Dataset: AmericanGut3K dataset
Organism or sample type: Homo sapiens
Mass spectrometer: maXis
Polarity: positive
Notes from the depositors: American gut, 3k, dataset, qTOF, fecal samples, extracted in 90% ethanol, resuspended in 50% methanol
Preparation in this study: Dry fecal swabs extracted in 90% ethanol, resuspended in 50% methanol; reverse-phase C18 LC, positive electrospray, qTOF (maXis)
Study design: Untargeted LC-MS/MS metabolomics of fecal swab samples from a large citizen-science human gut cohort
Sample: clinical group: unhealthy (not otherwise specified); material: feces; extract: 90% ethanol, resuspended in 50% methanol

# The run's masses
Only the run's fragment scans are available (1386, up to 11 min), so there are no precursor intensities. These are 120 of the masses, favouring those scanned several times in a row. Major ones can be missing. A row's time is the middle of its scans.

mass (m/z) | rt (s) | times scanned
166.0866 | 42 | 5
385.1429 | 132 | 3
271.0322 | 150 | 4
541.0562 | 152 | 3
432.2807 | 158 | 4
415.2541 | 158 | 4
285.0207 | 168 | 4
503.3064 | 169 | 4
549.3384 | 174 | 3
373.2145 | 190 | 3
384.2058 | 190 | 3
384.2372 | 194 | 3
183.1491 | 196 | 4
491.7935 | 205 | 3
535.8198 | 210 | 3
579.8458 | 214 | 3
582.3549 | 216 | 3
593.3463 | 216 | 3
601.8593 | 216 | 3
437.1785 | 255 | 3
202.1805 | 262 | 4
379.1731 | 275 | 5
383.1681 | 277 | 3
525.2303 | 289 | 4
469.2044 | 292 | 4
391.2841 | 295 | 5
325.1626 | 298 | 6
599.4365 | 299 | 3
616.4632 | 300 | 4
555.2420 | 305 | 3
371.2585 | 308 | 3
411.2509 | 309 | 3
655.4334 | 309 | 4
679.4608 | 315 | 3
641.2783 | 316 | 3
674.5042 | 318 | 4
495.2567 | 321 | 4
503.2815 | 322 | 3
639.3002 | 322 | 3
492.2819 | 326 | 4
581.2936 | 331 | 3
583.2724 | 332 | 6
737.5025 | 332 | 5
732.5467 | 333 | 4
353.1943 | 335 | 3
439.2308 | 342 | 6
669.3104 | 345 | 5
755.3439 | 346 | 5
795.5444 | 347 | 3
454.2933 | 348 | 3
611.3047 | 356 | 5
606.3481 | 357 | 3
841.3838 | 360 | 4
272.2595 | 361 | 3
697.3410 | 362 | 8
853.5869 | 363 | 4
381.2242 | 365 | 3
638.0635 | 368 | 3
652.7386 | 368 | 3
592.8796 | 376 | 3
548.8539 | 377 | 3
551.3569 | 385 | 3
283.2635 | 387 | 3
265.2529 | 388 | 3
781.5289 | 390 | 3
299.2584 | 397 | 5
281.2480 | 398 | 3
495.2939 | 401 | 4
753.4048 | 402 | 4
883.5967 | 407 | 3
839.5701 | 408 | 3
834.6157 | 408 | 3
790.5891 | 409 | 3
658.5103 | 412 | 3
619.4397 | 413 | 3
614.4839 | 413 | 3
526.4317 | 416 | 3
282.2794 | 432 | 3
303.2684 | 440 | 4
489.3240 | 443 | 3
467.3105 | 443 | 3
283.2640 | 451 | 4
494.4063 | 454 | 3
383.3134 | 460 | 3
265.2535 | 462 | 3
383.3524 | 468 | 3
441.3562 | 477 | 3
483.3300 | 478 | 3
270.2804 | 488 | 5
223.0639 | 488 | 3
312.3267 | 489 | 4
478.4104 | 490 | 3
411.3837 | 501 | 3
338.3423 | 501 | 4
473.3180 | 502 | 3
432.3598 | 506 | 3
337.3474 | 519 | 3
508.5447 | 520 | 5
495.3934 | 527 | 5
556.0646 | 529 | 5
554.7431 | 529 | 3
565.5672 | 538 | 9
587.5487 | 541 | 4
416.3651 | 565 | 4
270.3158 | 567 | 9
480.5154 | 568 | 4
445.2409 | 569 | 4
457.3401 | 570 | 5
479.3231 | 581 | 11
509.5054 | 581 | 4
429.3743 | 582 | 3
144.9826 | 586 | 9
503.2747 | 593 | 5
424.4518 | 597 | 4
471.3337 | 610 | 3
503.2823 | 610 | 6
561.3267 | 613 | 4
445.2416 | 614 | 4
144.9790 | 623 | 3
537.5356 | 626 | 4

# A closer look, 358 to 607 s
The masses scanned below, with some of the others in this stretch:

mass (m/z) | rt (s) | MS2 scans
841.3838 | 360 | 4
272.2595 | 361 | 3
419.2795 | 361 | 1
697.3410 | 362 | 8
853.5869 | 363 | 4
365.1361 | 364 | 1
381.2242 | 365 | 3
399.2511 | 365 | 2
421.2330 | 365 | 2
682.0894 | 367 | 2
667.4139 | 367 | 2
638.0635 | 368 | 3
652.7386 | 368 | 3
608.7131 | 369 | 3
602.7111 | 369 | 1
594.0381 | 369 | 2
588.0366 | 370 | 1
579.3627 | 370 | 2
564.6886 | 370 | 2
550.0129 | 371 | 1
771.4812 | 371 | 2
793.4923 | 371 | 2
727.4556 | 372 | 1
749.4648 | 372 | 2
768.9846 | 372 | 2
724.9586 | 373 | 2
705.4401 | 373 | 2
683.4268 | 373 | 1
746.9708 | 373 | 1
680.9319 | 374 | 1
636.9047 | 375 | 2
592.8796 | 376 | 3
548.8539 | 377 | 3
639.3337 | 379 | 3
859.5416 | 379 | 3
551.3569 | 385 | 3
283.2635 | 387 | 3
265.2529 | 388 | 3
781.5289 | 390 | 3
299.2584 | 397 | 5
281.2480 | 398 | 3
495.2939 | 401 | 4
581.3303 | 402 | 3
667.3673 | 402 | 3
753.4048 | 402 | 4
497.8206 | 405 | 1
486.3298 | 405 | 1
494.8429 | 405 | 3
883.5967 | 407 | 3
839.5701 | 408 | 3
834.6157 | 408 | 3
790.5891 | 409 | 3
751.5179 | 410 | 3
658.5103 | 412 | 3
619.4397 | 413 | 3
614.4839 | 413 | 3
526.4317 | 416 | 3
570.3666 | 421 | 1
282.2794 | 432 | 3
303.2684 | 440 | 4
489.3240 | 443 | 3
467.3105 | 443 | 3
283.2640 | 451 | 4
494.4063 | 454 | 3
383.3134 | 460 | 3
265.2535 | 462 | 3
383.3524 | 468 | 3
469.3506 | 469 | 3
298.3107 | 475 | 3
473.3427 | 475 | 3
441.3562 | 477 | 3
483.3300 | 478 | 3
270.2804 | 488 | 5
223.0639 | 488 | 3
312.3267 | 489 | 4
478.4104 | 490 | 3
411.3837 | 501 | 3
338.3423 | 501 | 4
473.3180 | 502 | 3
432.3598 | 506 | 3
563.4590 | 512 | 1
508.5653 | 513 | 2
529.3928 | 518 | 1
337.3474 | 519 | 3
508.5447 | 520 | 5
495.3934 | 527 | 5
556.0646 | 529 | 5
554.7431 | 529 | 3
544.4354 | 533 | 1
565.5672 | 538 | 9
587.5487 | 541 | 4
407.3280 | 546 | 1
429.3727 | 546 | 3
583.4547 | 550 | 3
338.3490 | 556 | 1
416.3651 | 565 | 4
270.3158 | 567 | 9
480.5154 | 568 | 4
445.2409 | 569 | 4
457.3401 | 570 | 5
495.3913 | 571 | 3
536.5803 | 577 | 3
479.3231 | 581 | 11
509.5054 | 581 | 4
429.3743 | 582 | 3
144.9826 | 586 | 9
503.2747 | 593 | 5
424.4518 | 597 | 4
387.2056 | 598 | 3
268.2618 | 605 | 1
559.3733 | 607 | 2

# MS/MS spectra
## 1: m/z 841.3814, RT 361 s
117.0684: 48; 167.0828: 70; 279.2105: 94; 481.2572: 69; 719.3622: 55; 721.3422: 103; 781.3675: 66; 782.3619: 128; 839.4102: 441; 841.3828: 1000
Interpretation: Tentative composition C41H54N8NaO10+. This scan alone may not settle the call.
Assigned peaks:
279.2105 C21H27+
782.3619 C40H51N6NaO9+•
841.3828 precursor

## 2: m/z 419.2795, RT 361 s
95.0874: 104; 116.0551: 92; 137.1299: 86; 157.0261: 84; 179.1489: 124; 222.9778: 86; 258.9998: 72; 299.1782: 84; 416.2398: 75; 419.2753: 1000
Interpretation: Tentative composition C25H39O5+. This scan alone may not settle the call.

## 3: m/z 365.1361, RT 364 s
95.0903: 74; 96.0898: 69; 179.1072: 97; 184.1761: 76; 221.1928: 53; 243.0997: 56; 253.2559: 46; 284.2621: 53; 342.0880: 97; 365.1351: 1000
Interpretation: Ion formula C20H22NaO5+; adduct and structure open. This ion alone may not settle the call.

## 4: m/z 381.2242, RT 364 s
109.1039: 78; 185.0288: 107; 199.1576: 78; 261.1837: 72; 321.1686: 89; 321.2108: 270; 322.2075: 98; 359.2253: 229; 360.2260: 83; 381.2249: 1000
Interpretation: Tentative composition C19H34NaO6+. This scan alone may not settle the call.

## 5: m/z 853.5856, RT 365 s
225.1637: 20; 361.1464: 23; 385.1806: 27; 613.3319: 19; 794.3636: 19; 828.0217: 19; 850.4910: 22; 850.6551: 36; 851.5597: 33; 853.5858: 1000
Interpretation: Tentative composition C42H86NaO15+. This ion alone may not settle the call.

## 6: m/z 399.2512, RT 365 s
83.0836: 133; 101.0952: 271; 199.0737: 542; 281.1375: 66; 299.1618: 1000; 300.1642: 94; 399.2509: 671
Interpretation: [M+H]+ of C18H39O7P, probably Tri(butoxyethyl)phosphate, CCCCOCCOP(=O)(OCCOCCCC)OCCOCCCC. Class: Organic phosphoric acids and derivatives. This scan alone may not settle the call.
Structure candidates for C18H39O7P [M+H]+, most likely first:
Tri(butoxyethyl)phosphate, CCCCOCCOP(=O)(OCCOCCCC)OCCOCCCC 89%
none of these 11%
Assigned peaks:
101.0952 C6H13O+ (piece *CCOCCCC)
299.1618 C12H28O6P+ (piece *OP(=O)(OCCOCCCC)OCCOCCCC)
399.2509 precursor

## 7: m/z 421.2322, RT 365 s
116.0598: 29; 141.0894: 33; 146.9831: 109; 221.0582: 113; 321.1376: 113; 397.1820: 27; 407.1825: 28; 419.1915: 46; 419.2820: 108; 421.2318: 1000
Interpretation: Appears at about the same time as scan 6, and the two masses fit one molecule, C18H39O7P, as [M+H]+ there and [M+Na]+ here. The ion is then C18H39NaO7P+.

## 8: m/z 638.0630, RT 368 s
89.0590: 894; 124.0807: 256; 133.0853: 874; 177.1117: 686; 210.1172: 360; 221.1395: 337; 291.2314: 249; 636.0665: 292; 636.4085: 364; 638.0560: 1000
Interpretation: Low-mass fragments fit 89.0590 C4H9O2+.

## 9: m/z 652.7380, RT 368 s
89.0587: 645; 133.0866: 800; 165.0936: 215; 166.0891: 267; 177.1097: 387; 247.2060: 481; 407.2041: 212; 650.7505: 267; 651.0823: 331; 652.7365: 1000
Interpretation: Low-mass fragments fit 133.0866 C6H13O3+, 89.0587 C4H9O2+.

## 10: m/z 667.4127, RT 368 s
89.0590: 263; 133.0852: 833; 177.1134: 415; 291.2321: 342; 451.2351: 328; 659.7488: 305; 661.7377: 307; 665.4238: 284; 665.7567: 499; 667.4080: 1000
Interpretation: Low-mass fragments fit 89.0590 C4H9O2+.

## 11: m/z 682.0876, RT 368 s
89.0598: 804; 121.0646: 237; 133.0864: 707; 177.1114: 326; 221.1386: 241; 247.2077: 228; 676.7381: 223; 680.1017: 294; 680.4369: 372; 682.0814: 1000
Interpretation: Low-mass fragments fit 133.0864 C6H13O3+, 89.0598 C4H9O2+.

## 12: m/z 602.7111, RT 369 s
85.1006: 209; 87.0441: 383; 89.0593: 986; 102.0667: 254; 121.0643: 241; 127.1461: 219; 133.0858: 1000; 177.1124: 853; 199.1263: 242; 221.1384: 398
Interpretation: Low-mass fragments fit 89.0593 C4H9O2+, 87.0441 C4H7O2+, 85.1006 C6H13+.

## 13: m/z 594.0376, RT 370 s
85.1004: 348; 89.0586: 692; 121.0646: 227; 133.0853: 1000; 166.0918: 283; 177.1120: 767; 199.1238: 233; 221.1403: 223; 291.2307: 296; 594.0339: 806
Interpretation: Low-mass fragments fit 89.0586 C4H9O2+, 85.1004 C6H13+.

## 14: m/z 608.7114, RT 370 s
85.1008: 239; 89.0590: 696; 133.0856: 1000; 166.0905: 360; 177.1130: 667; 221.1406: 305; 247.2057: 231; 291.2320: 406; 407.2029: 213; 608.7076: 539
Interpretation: Low-mass fragments fit 89.0590 C4H9O2+, 85.1008 C6H13+.

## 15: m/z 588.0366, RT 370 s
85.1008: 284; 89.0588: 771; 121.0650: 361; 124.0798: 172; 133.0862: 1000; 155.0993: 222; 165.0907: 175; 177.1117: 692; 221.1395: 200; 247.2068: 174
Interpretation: Low-mass fragments fit 133.0862 C6H13O3+, 121.0650 C8H9O+, 89.0588 C4H9O2+, 85.1008 C6H13+.

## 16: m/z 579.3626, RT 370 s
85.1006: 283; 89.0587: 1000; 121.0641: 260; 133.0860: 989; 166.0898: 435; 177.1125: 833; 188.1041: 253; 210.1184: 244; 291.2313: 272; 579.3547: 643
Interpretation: Low-mass fragments fit 133.0860 C6H13O3+, 89.0587 C4H9O2+, 85.1006 C6H13+.

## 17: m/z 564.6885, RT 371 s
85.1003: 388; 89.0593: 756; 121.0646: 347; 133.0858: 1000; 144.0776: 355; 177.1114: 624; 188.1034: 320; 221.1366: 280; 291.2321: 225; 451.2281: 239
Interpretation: Low-mass fragments fit 89.0593 C4H9O2+, 85.1003 C6H13+.

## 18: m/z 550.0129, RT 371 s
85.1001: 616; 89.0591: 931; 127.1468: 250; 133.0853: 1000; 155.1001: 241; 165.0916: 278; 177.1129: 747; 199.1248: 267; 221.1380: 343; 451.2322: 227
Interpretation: Low-mass fragments fit 165.0916 C10H13O2+, 127.1468 C9H19+, 89.0591 C4H9O2+, 85.1001 C6H13+.

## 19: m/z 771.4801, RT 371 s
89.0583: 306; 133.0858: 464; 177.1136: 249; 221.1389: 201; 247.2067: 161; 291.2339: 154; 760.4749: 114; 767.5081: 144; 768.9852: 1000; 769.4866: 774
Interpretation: Unassigned.

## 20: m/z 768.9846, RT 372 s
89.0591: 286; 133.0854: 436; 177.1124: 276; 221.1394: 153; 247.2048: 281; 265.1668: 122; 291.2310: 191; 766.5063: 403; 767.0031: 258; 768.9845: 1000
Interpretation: Low-mass fragments fit 89.0591 C4H9O2+.

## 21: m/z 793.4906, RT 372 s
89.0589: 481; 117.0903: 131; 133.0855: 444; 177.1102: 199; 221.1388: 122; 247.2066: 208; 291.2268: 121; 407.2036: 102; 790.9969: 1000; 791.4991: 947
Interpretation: Low-mass fragments fit 89.0589 C4H9O2+.

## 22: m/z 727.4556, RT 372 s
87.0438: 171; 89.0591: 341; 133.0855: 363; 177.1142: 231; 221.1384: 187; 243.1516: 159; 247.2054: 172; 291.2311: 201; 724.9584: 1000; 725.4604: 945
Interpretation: Low-mass fragments fit 89.0591 C4H9O2+, 87.0438 C4H7O2+.

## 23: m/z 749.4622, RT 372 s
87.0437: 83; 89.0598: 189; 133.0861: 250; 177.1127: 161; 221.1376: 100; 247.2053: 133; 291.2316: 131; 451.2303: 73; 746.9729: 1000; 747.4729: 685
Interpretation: Low-mass fragments fit 133.0861 C6H13O3+, 89.0598 C4H9O2+, 87.0437 C4H7O2+.

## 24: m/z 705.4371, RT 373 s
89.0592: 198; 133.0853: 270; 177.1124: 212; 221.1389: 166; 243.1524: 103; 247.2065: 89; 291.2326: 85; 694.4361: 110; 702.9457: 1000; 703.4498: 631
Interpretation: Low-mass fragments fit 89.0592 C4H9O2+.

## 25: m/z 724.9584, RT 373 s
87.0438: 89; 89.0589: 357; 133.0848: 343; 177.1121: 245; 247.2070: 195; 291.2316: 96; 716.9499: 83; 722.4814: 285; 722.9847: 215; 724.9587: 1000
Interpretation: Low-mass fragments fit 89.0589 C4H9O2+, 87.0438 C4H7O2+.

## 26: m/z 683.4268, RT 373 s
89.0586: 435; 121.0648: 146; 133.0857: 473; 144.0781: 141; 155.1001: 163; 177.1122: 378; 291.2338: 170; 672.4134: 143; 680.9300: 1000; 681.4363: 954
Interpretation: Low-mass fragments fit 89.0586 C4H9O2+.

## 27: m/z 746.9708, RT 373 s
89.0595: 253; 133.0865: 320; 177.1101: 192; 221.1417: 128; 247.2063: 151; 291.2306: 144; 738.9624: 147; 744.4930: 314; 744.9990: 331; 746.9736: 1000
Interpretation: Low-mass fragments fit 133.0865 C6H13O3+, 89.0595 C4H9O2+.

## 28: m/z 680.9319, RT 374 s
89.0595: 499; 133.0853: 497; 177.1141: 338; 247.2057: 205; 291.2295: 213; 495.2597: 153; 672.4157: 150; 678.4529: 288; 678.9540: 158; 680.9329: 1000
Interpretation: Low-mass fragments fit 89.0595 C4H9O2+.

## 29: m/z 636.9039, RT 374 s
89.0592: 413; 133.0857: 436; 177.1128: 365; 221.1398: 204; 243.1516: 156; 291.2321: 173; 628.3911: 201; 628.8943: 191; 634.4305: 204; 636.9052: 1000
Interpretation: Low-mass fragments fit 89.0592 C4H9O2+.

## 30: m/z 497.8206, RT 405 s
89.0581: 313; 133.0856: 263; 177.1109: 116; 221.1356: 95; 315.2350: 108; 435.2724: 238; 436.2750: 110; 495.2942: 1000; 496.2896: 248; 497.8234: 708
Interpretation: Not annotated.

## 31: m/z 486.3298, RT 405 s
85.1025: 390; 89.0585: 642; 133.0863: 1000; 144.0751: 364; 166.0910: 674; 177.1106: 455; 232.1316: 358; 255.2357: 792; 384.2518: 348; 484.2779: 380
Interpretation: Low-mass fragments fit 133.0863 C6H13O3+, 89.0585 C4H9O2+.

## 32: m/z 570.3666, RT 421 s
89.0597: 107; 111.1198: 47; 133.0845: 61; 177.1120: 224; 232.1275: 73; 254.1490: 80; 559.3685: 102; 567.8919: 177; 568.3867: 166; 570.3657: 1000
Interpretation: Low-mass fragments fit 89.0597 C4H9O2+.

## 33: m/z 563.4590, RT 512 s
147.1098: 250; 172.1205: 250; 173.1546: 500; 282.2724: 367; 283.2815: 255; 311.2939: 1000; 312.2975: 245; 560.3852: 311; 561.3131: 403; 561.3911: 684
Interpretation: Unknown.

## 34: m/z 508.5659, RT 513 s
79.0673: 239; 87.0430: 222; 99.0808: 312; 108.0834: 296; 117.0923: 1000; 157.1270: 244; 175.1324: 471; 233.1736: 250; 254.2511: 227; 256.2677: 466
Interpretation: Low-mass fragments fit 99.0808 C6H11O+, 87.0430 C4H7O2+.

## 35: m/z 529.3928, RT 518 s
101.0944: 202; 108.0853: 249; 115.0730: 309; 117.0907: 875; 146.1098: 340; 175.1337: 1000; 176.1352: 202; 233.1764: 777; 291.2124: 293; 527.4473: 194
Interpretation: No confident match or formula.

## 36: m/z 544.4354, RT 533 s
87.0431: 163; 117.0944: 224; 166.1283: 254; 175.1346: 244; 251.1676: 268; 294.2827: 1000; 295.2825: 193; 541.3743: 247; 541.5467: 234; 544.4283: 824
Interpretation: Low-mass fragments fit 87.0431 C4H7O2+.

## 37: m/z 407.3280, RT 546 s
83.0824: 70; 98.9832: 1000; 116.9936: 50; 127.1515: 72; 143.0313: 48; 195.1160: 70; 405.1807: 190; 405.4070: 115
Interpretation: Tentative composition C22H48O4P+. Class: Organic phosphoric acids and derivatives.
Structure candidates for C22H47O4P [M+H]+, most likely first:
diundecyl hydrogen phosphate, CCCCCCCCCCCOP(=O)(O)OCCCCCCCCCCC 10%
docosyl dihydrogen phosphate, CCCCCCCCCCCCCCCCCCCCCCOP(=O)(O)O 4%
none of these 86%
Assigned peaks:
98.9832 H4O4P+

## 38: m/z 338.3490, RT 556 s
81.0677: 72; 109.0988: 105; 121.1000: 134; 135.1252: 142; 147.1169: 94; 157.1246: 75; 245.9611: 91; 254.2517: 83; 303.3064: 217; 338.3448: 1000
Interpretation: No annotation.

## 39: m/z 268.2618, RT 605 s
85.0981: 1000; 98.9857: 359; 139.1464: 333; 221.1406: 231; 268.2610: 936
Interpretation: Tentative composition C17H34NO+. This scan alone may not settle the call. Much of the strong signal is not assigned to this ion.

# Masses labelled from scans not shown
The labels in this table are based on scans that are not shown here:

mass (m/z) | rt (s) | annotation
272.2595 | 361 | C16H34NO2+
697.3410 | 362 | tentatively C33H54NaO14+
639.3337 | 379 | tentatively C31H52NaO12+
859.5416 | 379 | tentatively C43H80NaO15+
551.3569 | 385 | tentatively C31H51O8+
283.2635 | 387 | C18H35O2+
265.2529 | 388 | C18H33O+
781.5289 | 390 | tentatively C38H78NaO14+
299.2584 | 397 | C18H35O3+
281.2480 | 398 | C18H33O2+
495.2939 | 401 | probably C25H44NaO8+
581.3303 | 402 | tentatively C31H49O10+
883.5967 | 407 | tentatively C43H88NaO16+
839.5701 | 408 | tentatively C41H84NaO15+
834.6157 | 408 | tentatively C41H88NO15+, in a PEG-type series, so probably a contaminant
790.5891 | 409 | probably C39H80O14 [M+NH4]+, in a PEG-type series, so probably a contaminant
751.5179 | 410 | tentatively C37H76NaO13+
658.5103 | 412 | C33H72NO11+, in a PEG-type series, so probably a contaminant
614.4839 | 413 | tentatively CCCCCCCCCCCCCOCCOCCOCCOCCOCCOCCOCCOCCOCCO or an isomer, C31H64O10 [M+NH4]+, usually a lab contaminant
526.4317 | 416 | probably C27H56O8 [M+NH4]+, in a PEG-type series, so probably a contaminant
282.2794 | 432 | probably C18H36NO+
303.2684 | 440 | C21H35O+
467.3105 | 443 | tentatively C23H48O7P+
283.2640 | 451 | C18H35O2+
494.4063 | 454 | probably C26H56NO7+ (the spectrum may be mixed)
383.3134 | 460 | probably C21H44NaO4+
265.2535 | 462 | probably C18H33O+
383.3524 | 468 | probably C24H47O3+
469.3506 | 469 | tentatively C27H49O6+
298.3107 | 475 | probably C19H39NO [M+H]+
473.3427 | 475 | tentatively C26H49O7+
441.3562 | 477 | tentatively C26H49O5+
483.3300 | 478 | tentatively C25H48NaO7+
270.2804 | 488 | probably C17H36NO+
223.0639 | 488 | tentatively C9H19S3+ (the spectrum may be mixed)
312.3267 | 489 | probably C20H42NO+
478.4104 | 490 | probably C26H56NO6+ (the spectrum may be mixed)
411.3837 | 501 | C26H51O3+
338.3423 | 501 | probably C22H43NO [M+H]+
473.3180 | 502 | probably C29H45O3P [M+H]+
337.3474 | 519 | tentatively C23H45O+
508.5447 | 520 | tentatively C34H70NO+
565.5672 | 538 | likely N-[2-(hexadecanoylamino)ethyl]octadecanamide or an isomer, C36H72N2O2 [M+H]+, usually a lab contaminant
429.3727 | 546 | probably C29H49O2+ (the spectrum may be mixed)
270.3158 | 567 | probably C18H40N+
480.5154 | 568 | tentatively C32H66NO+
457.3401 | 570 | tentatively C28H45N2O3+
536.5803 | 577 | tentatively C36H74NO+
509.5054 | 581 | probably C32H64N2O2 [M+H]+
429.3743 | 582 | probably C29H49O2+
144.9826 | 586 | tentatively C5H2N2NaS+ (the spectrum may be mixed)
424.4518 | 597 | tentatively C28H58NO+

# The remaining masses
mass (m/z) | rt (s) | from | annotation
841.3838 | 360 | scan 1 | tentatively C41H54N8NaO10+
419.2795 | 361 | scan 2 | tentatively C25H39O5+
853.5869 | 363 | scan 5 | tentatively C42H86NaO15+
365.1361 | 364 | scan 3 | probably C20H22NaO5+
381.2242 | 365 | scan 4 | tentatively C19H34NaO6+
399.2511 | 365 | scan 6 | likely Tri(butoxyethyl)phosphate, C18H39O7P [M+H]+, usually a lab contaminant
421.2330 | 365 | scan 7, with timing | probably [M+Na]+ of the molecule that gives 399.2511 (likely Tri(butoxyethyl)phosphate), usually a lab contaminant
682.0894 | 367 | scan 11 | unknown
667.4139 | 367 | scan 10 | unknown
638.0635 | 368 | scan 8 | unknown
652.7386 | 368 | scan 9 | unknown
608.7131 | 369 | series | likely an ethoxylated polymer, one of a series with steps of C2H4O
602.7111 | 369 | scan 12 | unknown
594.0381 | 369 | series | likely an ethoxylated polymer, one of a series with steps of C2H4O
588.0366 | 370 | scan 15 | unknown
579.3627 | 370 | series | likely an ethoxylated polymer, one of a series with steps of C2H4O
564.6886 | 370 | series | likely an ethoxylated polymer, one of a series with steps of C2H4O
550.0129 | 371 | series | likely an ethoxylated polymer, one of a series with steps of C2H4O
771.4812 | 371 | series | likely an ethoxylated polymer, one of a series with steps of C2H4O
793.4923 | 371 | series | likely an ethoxylated polymer, one of a series with steps of C2H4O
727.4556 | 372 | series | likely an ethoxylated polymer, one of a series with steps of C2H4O
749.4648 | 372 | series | likely an ethoxylated polymer, one of a series with steps of C2H4O
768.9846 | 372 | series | likely an ethoxylated polymer, one of a series with steps of C2H4O
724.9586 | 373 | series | likely an ethoxylated polymer, one of a series with steps of C2H4O
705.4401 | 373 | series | likely an ethoxylated polymer, one of a series with steps of C2H4O
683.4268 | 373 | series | likely an ethoxylated polymer, one of a series with steps of C2H4O
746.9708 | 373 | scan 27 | unknown
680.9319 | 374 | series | likely an ethoxylated polymer, one of a series with steps of C2H4O
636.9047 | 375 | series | likely an ethoxylated polymer, one of a series with steps of C2H4O
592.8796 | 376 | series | likely an ethoxylated polymer, one of a series with steps of C2H4O
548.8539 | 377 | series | likely an ethoxylated polymer, one of a series with steps of C2H4O
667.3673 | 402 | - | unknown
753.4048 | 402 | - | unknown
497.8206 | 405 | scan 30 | unknown
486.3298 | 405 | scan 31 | unknown
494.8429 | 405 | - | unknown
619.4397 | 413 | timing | probably [M+Na]+ of the molecule that gives 614.4839 (tentatively CCCCCCCCCCCCCOCCOCCOCCOCCOCCOCCOCCOCCOCCO or an isomer), usually a lab contaminant
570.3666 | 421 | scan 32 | unknown
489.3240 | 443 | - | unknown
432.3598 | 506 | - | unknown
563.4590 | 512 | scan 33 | unknown
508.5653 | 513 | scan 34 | unknown
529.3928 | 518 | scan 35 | unknown
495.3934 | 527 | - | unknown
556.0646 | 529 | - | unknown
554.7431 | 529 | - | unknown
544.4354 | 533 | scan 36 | unknown
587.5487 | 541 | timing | probably [M+Na]+ of the molecule that gives 565.5672 (likely N-[2-(hexadecanoylamino)ethyl]octadecanamide or an isomer), usually a lab contaminant
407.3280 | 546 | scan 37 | tentatively C22H48O4P+
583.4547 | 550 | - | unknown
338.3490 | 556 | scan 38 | unknown
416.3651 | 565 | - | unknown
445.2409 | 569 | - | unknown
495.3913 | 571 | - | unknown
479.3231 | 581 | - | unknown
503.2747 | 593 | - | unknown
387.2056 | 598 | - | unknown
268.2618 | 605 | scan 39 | tentatively C17H34NO+ (the spectrum may be mixed)
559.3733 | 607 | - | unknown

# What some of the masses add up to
- At 365 s, 2 masses probably come from one molecule, likely Tri(butoxyethyl)phosphate (C18H39O7P), usually a lab contaminant: 399.2511 [M+H]+ and 421.2330 [M+Na]+.
- At 413 s, 2 masses probably come from one molecule, tentatively CCCCCCCCCCCCCOCCOCCOCCOCCOCCOCCOCCOCCOCCO or an isomer (C31H64O10), usually a lab contaminant: 614.4839 [M+NH4]+ and 619.4397 [M+Na]+.
- At 538 s, 2 masses probably come from one molecule, likely N-[2-(hexadecanoylamino)ethyl]octadecanamide or an isomer (C36H72N2O2), usually a lab contaminant: 565.5672 [M+H]+ and 587.5487 [M+Na]+.